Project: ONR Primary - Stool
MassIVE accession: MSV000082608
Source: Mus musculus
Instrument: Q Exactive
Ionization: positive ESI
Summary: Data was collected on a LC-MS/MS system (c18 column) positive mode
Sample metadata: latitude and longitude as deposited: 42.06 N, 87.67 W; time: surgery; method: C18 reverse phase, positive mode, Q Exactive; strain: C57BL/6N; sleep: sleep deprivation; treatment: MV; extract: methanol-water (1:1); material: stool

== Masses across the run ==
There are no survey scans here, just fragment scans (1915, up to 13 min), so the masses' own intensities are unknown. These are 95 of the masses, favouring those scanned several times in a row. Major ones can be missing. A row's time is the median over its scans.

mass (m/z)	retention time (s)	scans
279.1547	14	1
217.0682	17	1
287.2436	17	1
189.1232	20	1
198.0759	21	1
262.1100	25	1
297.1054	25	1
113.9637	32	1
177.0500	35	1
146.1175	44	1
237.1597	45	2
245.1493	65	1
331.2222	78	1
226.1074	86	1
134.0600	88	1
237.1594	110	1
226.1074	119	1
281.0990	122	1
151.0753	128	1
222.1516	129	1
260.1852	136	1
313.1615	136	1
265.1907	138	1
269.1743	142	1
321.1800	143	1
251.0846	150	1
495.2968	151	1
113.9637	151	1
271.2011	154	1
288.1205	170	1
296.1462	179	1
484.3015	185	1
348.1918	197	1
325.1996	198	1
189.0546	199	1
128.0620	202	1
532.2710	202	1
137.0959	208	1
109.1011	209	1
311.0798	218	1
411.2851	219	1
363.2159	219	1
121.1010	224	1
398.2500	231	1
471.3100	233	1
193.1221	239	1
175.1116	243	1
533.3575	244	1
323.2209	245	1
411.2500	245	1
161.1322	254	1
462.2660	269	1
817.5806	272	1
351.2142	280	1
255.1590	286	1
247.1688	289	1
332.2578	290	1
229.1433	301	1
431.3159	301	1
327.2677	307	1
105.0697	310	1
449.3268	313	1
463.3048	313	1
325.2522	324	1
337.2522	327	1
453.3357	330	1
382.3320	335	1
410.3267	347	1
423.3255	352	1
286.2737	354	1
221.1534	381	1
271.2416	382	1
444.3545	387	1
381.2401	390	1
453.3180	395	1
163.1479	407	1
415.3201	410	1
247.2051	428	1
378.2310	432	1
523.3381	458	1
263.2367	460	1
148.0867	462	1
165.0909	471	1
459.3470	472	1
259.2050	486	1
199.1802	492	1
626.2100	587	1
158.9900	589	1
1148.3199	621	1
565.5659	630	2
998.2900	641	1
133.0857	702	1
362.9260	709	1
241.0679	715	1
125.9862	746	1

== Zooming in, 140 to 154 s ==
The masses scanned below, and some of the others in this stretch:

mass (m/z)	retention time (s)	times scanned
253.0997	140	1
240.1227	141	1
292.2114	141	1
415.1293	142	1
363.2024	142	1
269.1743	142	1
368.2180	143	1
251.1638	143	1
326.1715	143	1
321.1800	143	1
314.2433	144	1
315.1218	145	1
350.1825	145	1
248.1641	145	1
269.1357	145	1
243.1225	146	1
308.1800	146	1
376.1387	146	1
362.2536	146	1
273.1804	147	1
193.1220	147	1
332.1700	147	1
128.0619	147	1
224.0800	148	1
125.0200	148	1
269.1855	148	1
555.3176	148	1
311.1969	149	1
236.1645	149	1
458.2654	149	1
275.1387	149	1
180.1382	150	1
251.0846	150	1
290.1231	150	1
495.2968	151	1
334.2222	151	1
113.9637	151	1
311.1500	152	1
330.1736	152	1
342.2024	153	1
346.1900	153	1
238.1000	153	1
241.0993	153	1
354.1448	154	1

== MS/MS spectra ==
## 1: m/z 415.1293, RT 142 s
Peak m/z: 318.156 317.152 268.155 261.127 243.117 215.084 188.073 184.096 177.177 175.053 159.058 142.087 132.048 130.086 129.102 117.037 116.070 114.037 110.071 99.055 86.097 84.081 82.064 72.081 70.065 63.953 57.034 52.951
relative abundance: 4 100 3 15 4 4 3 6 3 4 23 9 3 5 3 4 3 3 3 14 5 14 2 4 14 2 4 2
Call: Likely CCC(=O)SCCNC(=O)CCNC(=O)C(O)C(C)(C)COP(=O)(O)O (C14H27N2O8PS, [M+H]+). Estimated probability 0.74. Likely class: Carboxylic acids and derivatives.
Assigned peaks: 317.152 = C14H25N2O4S+ (piece *CC(C)(C)C(O)C(=O)NCCC(=O)NCCSC(=O)CC) | 261.127 = C11H21N2O3S+ | 184.096 = C9H14NO3+ | 159.058 = C6H11N2OS+ | 142.087 = C7H12NO2+ | 130.086 = C6H12NO2+ | 99.055 = C4H7N2O+ | 86.097 = C5H12N+ | 84.081 = C5H10N+ | 70.065 = C4H8N+
Candidates for C14H27N2O8PS [M+H]+, with the chance of each: CCC(=O)SCCNC(=O)CCNC(=O)C(O)C(C)(C)COP(=O)(O)O (74%) | not listed (26%)

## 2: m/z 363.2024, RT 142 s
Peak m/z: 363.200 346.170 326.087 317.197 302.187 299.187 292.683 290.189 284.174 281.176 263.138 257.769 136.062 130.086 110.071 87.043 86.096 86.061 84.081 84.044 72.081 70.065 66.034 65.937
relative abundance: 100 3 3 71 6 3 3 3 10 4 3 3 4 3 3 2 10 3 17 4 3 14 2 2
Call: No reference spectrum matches. Ranked ion formulas (unconfirmed): C18H27N4O4+ 0.71. The first would be C18H26N4O4 as [M+H]+. Under C18H27N4O4+: assigned ions: 317.197 C17H25N4O2+, 302.187 C17H24N3O2+, 299.187 C17H23N4O+, 281.176 C17H21N4+, 130.086 C6H12NO2+, 110.071 C5H8N3+, 86.096 C5H12N+, 86.061 C4H8NO+, 84.081 C5H10N+, 84.044 C4H6NO+, 70.065 C4H8N+. Precursor loses CH2O2 to 317.197.

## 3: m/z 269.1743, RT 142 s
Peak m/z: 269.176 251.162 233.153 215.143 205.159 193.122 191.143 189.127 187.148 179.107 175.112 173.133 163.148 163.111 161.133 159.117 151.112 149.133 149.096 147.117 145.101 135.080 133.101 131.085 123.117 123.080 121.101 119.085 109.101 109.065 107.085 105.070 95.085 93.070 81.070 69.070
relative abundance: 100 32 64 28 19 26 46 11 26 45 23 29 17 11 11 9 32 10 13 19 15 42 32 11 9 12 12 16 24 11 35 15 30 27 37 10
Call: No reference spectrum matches. No confident formula. Precursor loses 2 H2O to 233.153, 3 H2O to 215.143, CH2O2 + H2O to 205.159, C6H10O4 to 123.117. Low-mass fragments fit 163.148 C12H19+, 161.133 C12H17+, 151.112 C10H15O+, 149.133 C11H17+, 149.096 C10H13O+, 147.117 C11H15+, 135.080 C9H11O+, 133.101 C10H13+, 123.117 C9H15+, 123.080 C8H11O+, 121.101 C9H13+, 119.085 C9H11+, 109.101 C8H13+, 109.065 C7H9O+, 107.085 C8H11+, 105.070 C8H9+, 95.085 C7H11+, 93.070 C7H9+, 81.070 C6H9+, 69.070 C5H9+.

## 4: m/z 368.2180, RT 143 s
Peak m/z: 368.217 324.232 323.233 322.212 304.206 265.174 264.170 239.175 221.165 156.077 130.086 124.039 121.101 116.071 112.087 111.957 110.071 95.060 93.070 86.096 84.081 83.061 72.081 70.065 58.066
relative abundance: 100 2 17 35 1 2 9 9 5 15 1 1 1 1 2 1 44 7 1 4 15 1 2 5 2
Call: C18H30N3O5+; most likely C18H29N3O5 as [M+H]+. No structure assigned. Estimated probability 0.92.
Assigned peaks: 368.217 = C18H30N3O5+ precursor | 322.212 = C17H28N3O3+ (CH2O2 lost) | 264.170 = C14H22N3O2+ | 239.175 = C13H23N2O2+ | 221.165 = C13H21N2O+ | 156.077 = C6H10N3O2+ | 112.087 = C5H10N3+ | 110.071 = C5H8N3+ | 95.060 = C5H7N2+ | 86.096 = C5H12N+ | 84.081 = C5H10N+ | 72.081 = C4H10N+ | 70.065 = C4H8N+ | 58.066 = C3H8N+
Candidates for C18H29N3O5 [M+H]+, with the chance of each: O=C(O)CCCCCCCCCCC(=O)NC(Cc1cnc[nH]1)C(=O)O (in silico) (21%) | not listed (79%)

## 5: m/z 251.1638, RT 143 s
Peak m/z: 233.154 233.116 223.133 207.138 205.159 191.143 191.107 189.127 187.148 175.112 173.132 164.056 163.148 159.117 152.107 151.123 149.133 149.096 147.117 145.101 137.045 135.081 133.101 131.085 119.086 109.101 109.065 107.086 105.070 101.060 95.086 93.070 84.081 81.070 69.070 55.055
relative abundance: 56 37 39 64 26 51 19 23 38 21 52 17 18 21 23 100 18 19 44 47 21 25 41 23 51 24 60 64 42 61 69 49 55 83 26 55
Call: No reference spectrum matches. No confident formula. Precursor loses H2O to 233.154, C2H4 to 223.133, C2H4O2 to 191.143, CH2O2 + H2O to 187.148. Low-mass fragments fit 173.132 C13H17+, 163.148 C12H19+, 159.117 C12H15+, 149.133 C11H17+, 149.096 C10H13O+, 147.117 C11H15+, 145.101 C11H13+, 135.081 C9H11O+, 133.101 C10H13+, 131.085 C10H11+, 119.086 C9H11+, 109.101 C8H13+, 109.065 C7H9O+, 107.086 C8H11+, 105.070 C8H9+, 101.060 C5H9O2+, 95.086 C7H11+, 93.070 C7H9+, 84.081 C5H10N+, 81.070 C6H9+, 69.070 C5H9+, 55.055 C4H7+.

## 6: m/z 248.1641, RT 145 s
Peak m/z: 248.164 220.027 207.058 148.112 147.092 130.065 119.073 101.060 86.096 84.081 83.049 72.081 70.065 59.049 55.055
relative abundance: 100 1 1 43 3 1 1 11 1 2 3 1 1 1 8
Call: The ion is C15H22NO2+. Estimated probability 1.00.
Assigned peaks: 248.164 = C15H22NO2+ precursor | 148.112 = C10H14N+ | 101.060 = C5H9O2+ | 84.081 = C5H10N+ | 83.049 = C5H7O+ | 55.055 = C4H7+

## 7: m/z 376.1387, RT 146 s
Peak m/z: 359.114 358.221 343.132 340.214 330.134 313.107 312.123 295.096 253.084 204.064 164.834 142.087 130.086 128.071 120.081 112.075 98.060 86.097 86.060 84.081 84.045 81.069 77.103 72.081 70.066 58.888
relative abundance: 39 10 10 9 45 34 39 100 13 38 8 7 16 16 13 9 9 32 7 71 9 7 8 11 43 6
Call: The ion is C19H22NO7+. Estimated probability 0.99.
Assigned peaks: 330.134 = C18H20NO5+ (CH2O2 lost) | 313.107 = C18H17O5+ (CH5NO2 lost) | 312.123 = C18H18NO4+ (CH2O2 + H2O lost) | 295.096 = C18H15O4+ | 142.087 = C7H12NO2+ | 130.086 = C6H12NO2+ | 128.071 = C6H10NO2+ | 120.081 = C8H10N+ | 112.075 = C6H10NO+ | 98.060 = C5H8NO+ | 86.097 = C5H12N+ | 86.060 = C4H8NO+ | 84.081 = C5H10N+ | 84.045 = C4H6NO+ | 81.069 = C6H9+ | 72.081 = C4H10N+ | 70.066 = C4H8N+

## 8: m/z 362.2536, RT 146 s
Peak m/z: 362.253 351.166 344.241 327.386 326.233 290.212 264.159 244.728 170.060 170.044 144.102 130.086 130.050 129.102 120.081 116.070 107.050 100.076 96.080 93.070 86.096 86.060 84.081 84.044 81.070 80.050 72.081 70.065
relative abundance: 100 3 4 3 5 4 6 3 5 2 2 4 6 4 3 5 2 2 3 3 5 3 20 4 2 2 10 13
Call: C18H36NO6+ fits the precursor's mass; [M+H]+ of C18H35NO6. Structure not assigned.
Assigned peaks: 362.253 = C18H36NO6+ precursor | 344.241 = C18H34NO5+ (H2O lost) | 326.233 = C18H32NO4+ (2 H2O lost) | 290.212 = C18H28NO2+ | 264.159 = C15H22NO3+ | 170.044 = C7H8NO4+ | 144.102 = C7H14NO2+ | 130.086 = C6H12NO2+ | 130.050 = C5H8NO3+ | 120.081 = C8H10N+ | 116.070 = C5H10NO2+ | 107.050 = C7H7O+ | 100.076 = C5H10NO+ | 96.080 = C6H10N+ | 93.070 = C7H9+ | 86.096 = C5H12N+ | 86.060 = C4H8NO+ | 84.081 = C5H10N+ | 84.044 = C4H6NO+ | 81.070 = C6H9+ | 80.050 = C5H6N+ | 72.081 = C4H10N+ | 70.065 = C4H8N+

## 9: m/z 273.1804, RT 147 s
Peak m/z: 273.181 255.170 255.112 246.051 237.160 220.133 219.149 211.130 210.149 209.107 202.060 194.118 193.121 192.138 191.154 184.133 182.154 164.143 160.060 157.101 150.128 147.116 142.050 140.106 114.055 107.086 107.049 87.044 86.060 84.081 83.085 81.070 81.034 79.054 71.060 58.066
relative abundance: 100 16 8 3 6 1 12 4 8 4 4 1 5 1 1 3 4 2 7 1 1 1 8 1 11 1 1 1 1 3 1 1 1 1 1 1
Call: Best ion formula, uncertain: C13H25N2O4+. Estimated probability 0.74.
Assigned peaks: 273.181 = C13H25N2O4+ precursor | 255.170 = C13H23N2O3+ (H2O lost) | 237.160 = C13H21N2O2+ (2 H2O lost) | 220.133 = C13H18NO2+ (2 H2O + NH3 lost) | 219.149 = C13H19N2O+ (3 H2O lost) | 210.149 = C12H20NO2+ (CH5NO2 lost) | 194.118 = C11H16NO2+ | 193.121 = C12H17O2+ | 192.138 = C12H18NO+ | 191.154 = C12H19N2+ | 184.133 = C10H18NO2+ (C3H7NO2 lost) | 182.154 = C11H20NO+ (C2H5NO3 lost) | 164.143 = C11H18N+ | 160.060 = C6H10NO4+ | 157.101 = C12H13+ | 150.128 = C10H16N+ | 147.116 = C11H15+ | 142.050 = C6H8NO3+ | 140.106 = C8H14NO+ | 114.055 = C5H8NO2+ | 107.086 = C8H11+ | 107.049 = C7H7O+ | 87.044 = C4H7O2+ | 86.060 = C4H8NO+ | 84.081 = C5H10N+ | 83.085 = C6H11+ | 81.070 = C6H9+ | 81.034 = C5H5O+ | 79.054 = C6H7+ | 71.060 = C3H7N2+ | 58.066 = C3H8N+

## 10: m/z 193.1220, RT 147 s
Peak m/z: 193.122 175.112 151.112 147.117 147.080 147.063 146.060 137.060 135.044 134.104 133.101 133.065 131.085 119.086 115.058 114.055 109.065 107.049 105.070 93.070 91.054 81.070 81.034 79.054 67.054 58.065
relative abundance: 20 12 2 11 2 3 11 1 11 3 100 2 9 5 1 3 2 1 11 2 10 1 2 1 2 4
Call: The ion is C12H17O2+. Estimated probability 1.00.
Assigned peaks: 193.122 = C12H17O2+ precursor | 175.112 = C12H15O+ (H2O lost) | 147.117 = C11H15+ (CH2O2 lost) | 135.044 = C8H7O2+ (C4H10 lost) | 133.101 = C10H13+ (C2H4O2 lost) | 131.085 = C10H11+ (C2H6O2 lost) | 119.086 = C9H11+ (C3H6O2 lost) | 105.070 = C8H9+ (C4H8O2 lost) | 91.054 = C7H7+

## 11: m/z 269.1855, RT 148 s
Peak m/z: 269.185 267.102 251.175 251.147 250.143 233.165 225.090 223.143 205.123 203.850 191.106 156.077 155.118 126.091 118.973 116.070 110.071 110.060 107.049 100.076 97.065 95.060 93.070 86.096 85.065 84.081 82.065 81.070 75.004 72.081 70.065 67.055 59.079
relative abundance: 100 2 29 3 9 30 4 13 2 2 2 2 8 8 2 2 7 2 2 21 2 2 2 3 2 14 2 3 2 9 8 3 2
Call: Best ion formula, uncertain: C14H25N2O3+. Estimated probability 0.68.
Assigned peaks: 269.185 = C14H25N2O3+ precursor | 251.175 = C14H23N2O2+ (H2O lost) | 233.165 = C14H21N2O+ (2 H2O lost) | 223.143 = C12H19N2O2+ (C2H6O lost) | 205.123 = C13H17O2+ | 191.106 = C12H15O2+ | 155.118 = C8H15N2O+ | 126.091 = C7H12NO+ | 116.070 = C5H10NO2+ | 110.060 = C6H8NO+ | 107.049 = C7H7O+ | 100.076 = C5H10NO+ | 97.065 = C6H9O+ | 95.060 = C5H7N2+ | 93.070 = C7H9+ | 86.096 = C5H12N+ | 85.065 = C5H9O+ | 84.081 = C5H10N+ | 82.065 = C5H8N+ | 81.070 = C6H9+ | 72.081 = C4H10N+ | 70.065 = C4H8N+ | 67.055 = C5H7+

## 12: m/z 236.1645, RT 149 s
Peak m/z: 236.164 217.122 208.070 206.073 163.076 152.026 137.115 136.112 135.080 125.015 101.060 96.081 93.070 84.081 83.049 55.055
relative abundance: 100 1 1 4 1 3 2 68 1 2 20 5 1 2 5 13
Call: The ion is C14H22NO2+. Estimated probability 1.00.
Assigned peaks: 236.164 = C14H22NO2+ precursor | 136.112 = C9H14N+ | 101.060 = C5H9O2+ | 96.081 = C6H10N+ | 83.049 = C5H7O+ | 55.055 = C4H7+

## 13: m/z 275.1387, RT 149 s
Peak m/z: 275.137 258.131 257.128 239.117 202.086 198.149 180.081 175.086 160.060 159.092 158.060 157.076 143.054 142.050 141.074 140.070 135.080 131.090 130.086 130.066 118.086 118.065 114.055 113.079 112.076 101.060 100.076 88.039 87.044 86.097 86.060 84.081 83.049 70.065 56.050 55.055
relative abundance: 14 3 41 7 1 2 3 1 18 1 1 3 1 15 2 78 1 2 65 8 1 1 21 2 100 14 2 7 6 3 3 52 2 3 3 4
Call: C15H19N2O3+; most likely C15H18N2O3 as [M+H]+. No structure assigned. Estimated probability 0.95.
Assigned peaks: 275.137 = C15H19N2O3+ precursor | 257.128 = C15H17N2O2+ (H2O lost) | 239.117 = C15H15N2O+ (2 H2O lost) | 142.050 = C6H8NO3+ | 140.070 = C7H10NO2+ | 130.086 = C6H12NO2+ | 130.066 = C9H8N+ | 114.055 = C5H8NO2+ | 112.076 = C6H10NO+ | 101.060 = C5H9O2+ | 88.039 = C3H6NO2+ | 87.044 = C4H7O2+ | 84.081 = C5H10N+ | 55.055 = C4H7+
Candidates for C15H18N2O3 [M+H]+, with the chance of each: O=C(O)CCCCNCC(=O)c1c[nH]c2ccccc12 (in silico) (10%) | not listed (90%)

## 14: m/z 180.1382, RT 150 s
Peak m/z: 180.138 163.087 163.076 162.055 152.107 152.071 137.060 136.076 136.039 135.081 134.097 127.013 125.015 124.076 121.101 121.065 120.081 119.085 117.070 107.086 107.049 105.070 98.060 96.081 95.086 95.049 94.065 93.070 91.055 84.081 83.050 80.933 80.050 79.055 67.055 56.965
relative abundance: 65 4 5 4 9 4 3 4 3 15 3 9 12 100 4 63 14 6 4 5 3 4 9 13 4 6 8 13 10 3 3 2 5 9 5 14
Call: The ion is C11H18NO+. Estimated probability 0.96.
Assigned peaks: 180.138 = C11H18NO+ precursor | 152.107 = C9H14NO+ (C2H4 lost) | 136.076 = C8H10NO+ (C3H8 lost) | 135.081 = C9H11O+ (C2H7N lost) | 124.076 = C7H10NO+ (C4H8 lost) | 121.101 = C9H13+ (C2H5NO lost) | 121.065 = C8H9O+ (C3H9N lost) | 120.081 = C8H10N+ (C3H8O lost) | 119.085 = C9H11+ (C2H7NO lost) | 117.070 = C9H9+ | 107.086 = C8H11+ (C3H7NO lost) | 98.060 = C5H8NO+ (C6H10 lost) | 96.081 = C6H10N+ (C5H8O lost) | 95.049 = C6H7O+ (C5H11N lost) | 94.065 = C6H8N+ (C5H10O lost) | 93.070 = C7H9+ (C4H9NO lost) | 91.055 = C7H7+ (C4H11NO lost) | 80.050 = C5H6N+ | 79.055 = C6H7+ | 67.055 = C5H7+

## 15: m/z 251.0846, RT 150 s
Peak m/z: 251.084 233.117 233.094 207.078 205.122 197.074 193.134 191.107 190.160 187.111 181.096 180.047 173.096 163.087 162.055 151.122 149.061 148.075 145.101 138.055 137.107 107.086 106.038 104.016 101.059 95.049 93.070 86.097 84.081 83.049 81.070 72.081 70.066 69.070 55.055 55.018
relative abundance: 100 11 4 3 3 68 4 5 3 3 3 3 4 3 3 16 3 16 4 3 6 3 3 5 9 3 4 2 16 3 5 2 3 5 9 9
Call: C12H15N2O2S+; most likely C12H14N2O2S as [M+H]+. No structure assigned. Estimated probability 0.84.
Assigned peaks: 251.084 = C12H15N2O2S+ precursor | 197.074 = C9H13N2OS+ (C3H2O lost) | 191.107 = C12H15O2+ (N2S lost) | 180.047 = C9H10NOS+ (C3H5NO lost) | 173.096 = C12H13O+ (H2N2OS lost) | 163.087 = C9H11N2O+ (C3H4OS lost) | 162.055 = C9H8NO2+ (C3H7NS lost) | 151.122 = C9H15N2+ (C3O2S lost) | 148.075 = C9H10NO+ | 145.101 = C11H13+ | 137.107 = C8H13N2+ | 107.086 = C8H11+ | 104.016 = C3H6NOS+ | 101.059 = C5H9O2+ | 95.049 = C6H7O+ | 93.070 = C7H9+ | 84.081 = C5H10N+ | 83.049 = C5H7O+ | 81.070 = C6H9+ | 70.066 = C4H8N+ | 69.070 = C5H9+ | 55.055 = C4H7+ | 55.018 = C3H3O+

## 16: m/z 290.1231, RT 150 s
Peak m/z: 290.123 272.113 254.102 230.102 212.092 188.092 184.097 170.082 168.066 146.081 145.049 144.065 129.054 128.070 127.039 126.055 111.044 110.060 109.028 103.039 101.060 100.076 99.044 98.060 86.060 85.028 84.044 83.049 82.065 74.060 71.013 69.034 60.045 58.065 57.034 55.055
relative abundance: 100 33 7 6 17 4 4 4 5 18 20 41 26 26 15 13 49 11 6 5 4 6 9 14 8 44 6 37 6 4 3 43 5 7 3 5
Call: The ion is C12H20NO7+. Estimated probability 0.99.
Assigned peaks: 290.123 = C12H20NO7+ precursor | 272.113 = C12H18NO6+ (H2O lost) | 254.102 = C12H16NO5+ (2 H2O lost) | 230.102 = C10H16NO5+ (C2H4O2 lost) | 212.092 = C10H14NO4+ (C2H6O3 lost) | 188.092 = C8H14NO4+ | 184.097 = C9H14NO3+ | 170.082 = C8H12NO3+ | 168.066 = C8H10NO3+ | 146.081 = C6H12NO3+ | 145.049 = C6H9O4+ | 144.065 = C6H10NO3+ | 129.054 = C6H9O3+ | 128.070 = C6H10NO2+ | 127.039 = C6H7O3+ | 126.055 = C6H8NO2+ | 111.044 = C6H7O2+ | 110.060 = C6H8NO+ | 109.028 = C6H5O2+ | 103.039 = C4H7O3+ | 101.060 = C5H9O2+ | 100.076 = C5H10NO+ | 99.044 = C5H7O2+ | 98.060 = C5H8NO+ | 86.060 = C4H8NO+ | 85.028 = C4H5O2+ | 84.044 = C4H6NO+ | 83.049 = C5H7O+ | 82.065 = C5H8N+ | 74.060 = C3H8NO+ | 71.013 = C3H3O2+ | 69.034 = C4H5O+ | 60.045 = C2H6NO+ | 58.065 = C3H8N+ | 57.034 = C3H5O+ | 55.055 = C4H7+

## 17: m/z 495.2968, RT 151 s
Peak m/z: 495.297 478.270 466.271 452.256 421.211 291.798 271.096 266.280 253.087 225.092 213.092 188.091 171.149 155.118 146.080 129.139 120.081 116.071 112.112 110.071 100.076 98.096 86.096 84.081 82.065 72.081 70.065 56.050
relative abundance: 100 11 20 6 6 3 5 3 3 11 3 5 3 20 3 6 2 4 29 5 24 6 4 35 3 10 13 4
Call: C28H39N4O4+; most likely C28H38N4O4 as [M+H]+. No structure assigned. Estimated probability 0.92.
Assigned peaks: 495.297 = C28H39N4O4+ precursor | 478.270 = C28H36N3O4+ (NH3 lost) | 466.271 = C27H36N3O4+ (CH3N lost) | 452.256 = C26H34N3O4+ (C2H5N lost) | 421.211 = C25H29N2O4+ (C3H10N2 lost) | 271.096 = C16H15O4+ | 225.092 = C15H13O2+ | 213.092 = C14H13O2+ | 188.091 = C8H14NO4+ | 171.149 = C9H19N2O+ | 155.118 = C8H15N2O+ | 129.139 = C7H17N2+ | 120.081 = C8H10N+ | 116.071 = C5H10NO2+ | 112.112 = C7H14N+ | 110.071 = C5H8N3+ | 100.076 = C5H10NO+ | 98.096 = C6H12N+ | 86.096 = C5H12N+ | 84.081 = C5H10N+ | 82.065 = C5H8N+ | 72.081 = C4H10N+ | 70.065 = C4H8N+ | 56.050 = C3H6N+
Candidates for C28H38N4O4 [M+H]+, with the chance of each: O=C1CC2NCCCNCCCCN(CCCN1)C(=O)CCc1ccc(O)c(c1)Oc1ccc2cc1 (in silico) (13%) | O=C1CC(c2ccc(O)cc2)NCCCNCCCCN(C(=O)C=Cc2ccc(O)cc2)CCCN1 (3%) | not listed (84%)

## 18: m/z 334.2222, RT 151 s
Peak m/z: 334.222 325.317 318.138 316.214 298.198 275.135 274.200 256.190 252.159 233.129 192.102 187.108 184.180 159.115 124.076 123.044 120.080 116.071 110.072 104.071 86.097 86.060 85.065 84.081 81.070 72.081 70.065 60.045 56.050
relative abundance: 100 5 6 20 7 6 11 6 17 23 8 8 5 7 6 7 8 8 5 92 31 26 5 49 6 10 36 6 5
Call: Best ion formula, uncertain: C16H32NO6+. Another ion of the same compound would help confirm this. Estimated probability 0.74.
Assigned peaks: 334.222 = C16H32NO6+ precursor | 274.200 = C14H28NO4+ (C2H4O2 lost) | 256.190 = C14H26NO3+ (C2H6O3 lost) | 252.159 = C14H22NO3+ | 124.076 = C7H10NO+ | 123.044 = C7H7O2+ | 120.080 = C8H10N+ | 116.071 = C5H10NO2+ | 104.071 = C4H10NO2+ | 86.097 = C5H12N+ | 86.060 = C4H8NO+ | 85.065 = C5H9O+ | 84.081 = C5H10N+ | 81.070 = C6H9+ | 72.081 = C4H10N+ | 70.065 = C4H8N+ | 60.045 = C2H6NO+ | 56.050 = C3H6N+

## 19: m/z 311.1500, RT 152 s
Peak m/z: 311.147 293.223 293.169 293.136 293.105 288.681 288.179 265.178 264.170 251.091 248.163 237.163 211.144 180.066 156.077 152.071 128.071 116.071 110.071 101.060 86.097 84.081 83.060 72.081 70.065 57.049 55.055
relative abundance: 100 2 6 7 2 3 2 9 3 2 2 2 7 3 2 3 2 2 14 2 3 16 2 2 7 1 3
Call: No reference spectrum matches. No confident formula. Low-mass fragments fit 152.071 C8H10NO2+, 128.071 C6H10NO2+, 116.071 C5H10NO2+, 110.071 C5H8N3+, 101.060 C5H9O2+, 86.097 C5H12N+, 84.081 C5H10N+, 83.060 C4H7N2+, 72.081 C4H10N+, 70.065 C4H8N+, 55.055 C4H7+.

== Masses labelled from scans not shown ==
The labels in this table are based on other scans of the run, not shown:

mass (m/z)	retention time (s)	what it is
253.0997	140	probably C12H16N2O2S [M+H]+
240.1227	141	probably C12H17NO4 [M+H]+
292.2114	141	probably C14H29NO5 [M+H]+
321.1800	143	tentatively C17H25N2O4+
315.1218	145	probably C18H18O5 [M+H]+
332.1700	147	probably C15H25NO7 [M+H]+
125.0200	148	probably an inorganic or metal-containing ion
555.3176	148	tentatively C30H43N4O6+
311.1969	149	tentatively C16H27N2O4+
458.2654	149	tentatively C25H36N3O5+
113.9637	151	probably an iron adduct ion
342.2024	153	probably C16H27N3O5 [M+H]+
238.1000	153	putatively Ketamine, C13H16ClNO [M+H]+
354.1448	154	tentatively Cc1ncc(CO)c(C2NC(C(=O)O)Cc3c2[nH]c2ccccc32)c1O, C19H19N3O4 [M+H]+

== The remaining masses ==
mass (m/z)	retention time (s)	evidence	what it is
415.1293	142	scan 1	likely CCC(=O)SCCNC(=O)CCNC(=O)C(O)C(C)(C)COP(=O)(O)O, C14H27N2O8PS [M+H]+
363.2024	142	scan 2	unknown
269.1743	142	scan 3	unknown
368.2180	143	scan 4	probably C18H29N3O5 [M+H]+
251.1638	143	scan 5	unknown
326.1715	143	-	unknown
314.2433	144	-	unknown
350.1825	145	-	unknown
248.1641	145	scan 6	C15H22NO2+
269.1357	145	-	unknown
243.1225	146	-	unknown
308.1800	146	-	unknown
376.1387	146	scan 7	C19H22NO7+
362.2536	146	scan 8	probably C18H35NO6 [M+H]+
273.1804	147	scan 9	tentatively C13H25N2O4+
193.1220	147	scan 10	C12H17O2+
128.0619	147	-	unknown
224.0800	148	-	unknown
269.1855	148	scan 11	tentatively C14H25N2O3+
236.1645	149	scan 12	C14H22NO2+
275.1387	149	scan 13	probably C15H18N2O3 [M+H]+
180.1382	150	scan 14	C11H18NO+
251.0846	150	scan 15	probably C12H14N2O2S [M+H]+
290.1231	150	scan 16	C12H20NO7+
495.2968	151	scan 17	probably C28H38N4O4 [M+H]+
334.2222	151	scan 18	tentatively C16H32NO6+
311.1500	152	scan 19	unknown
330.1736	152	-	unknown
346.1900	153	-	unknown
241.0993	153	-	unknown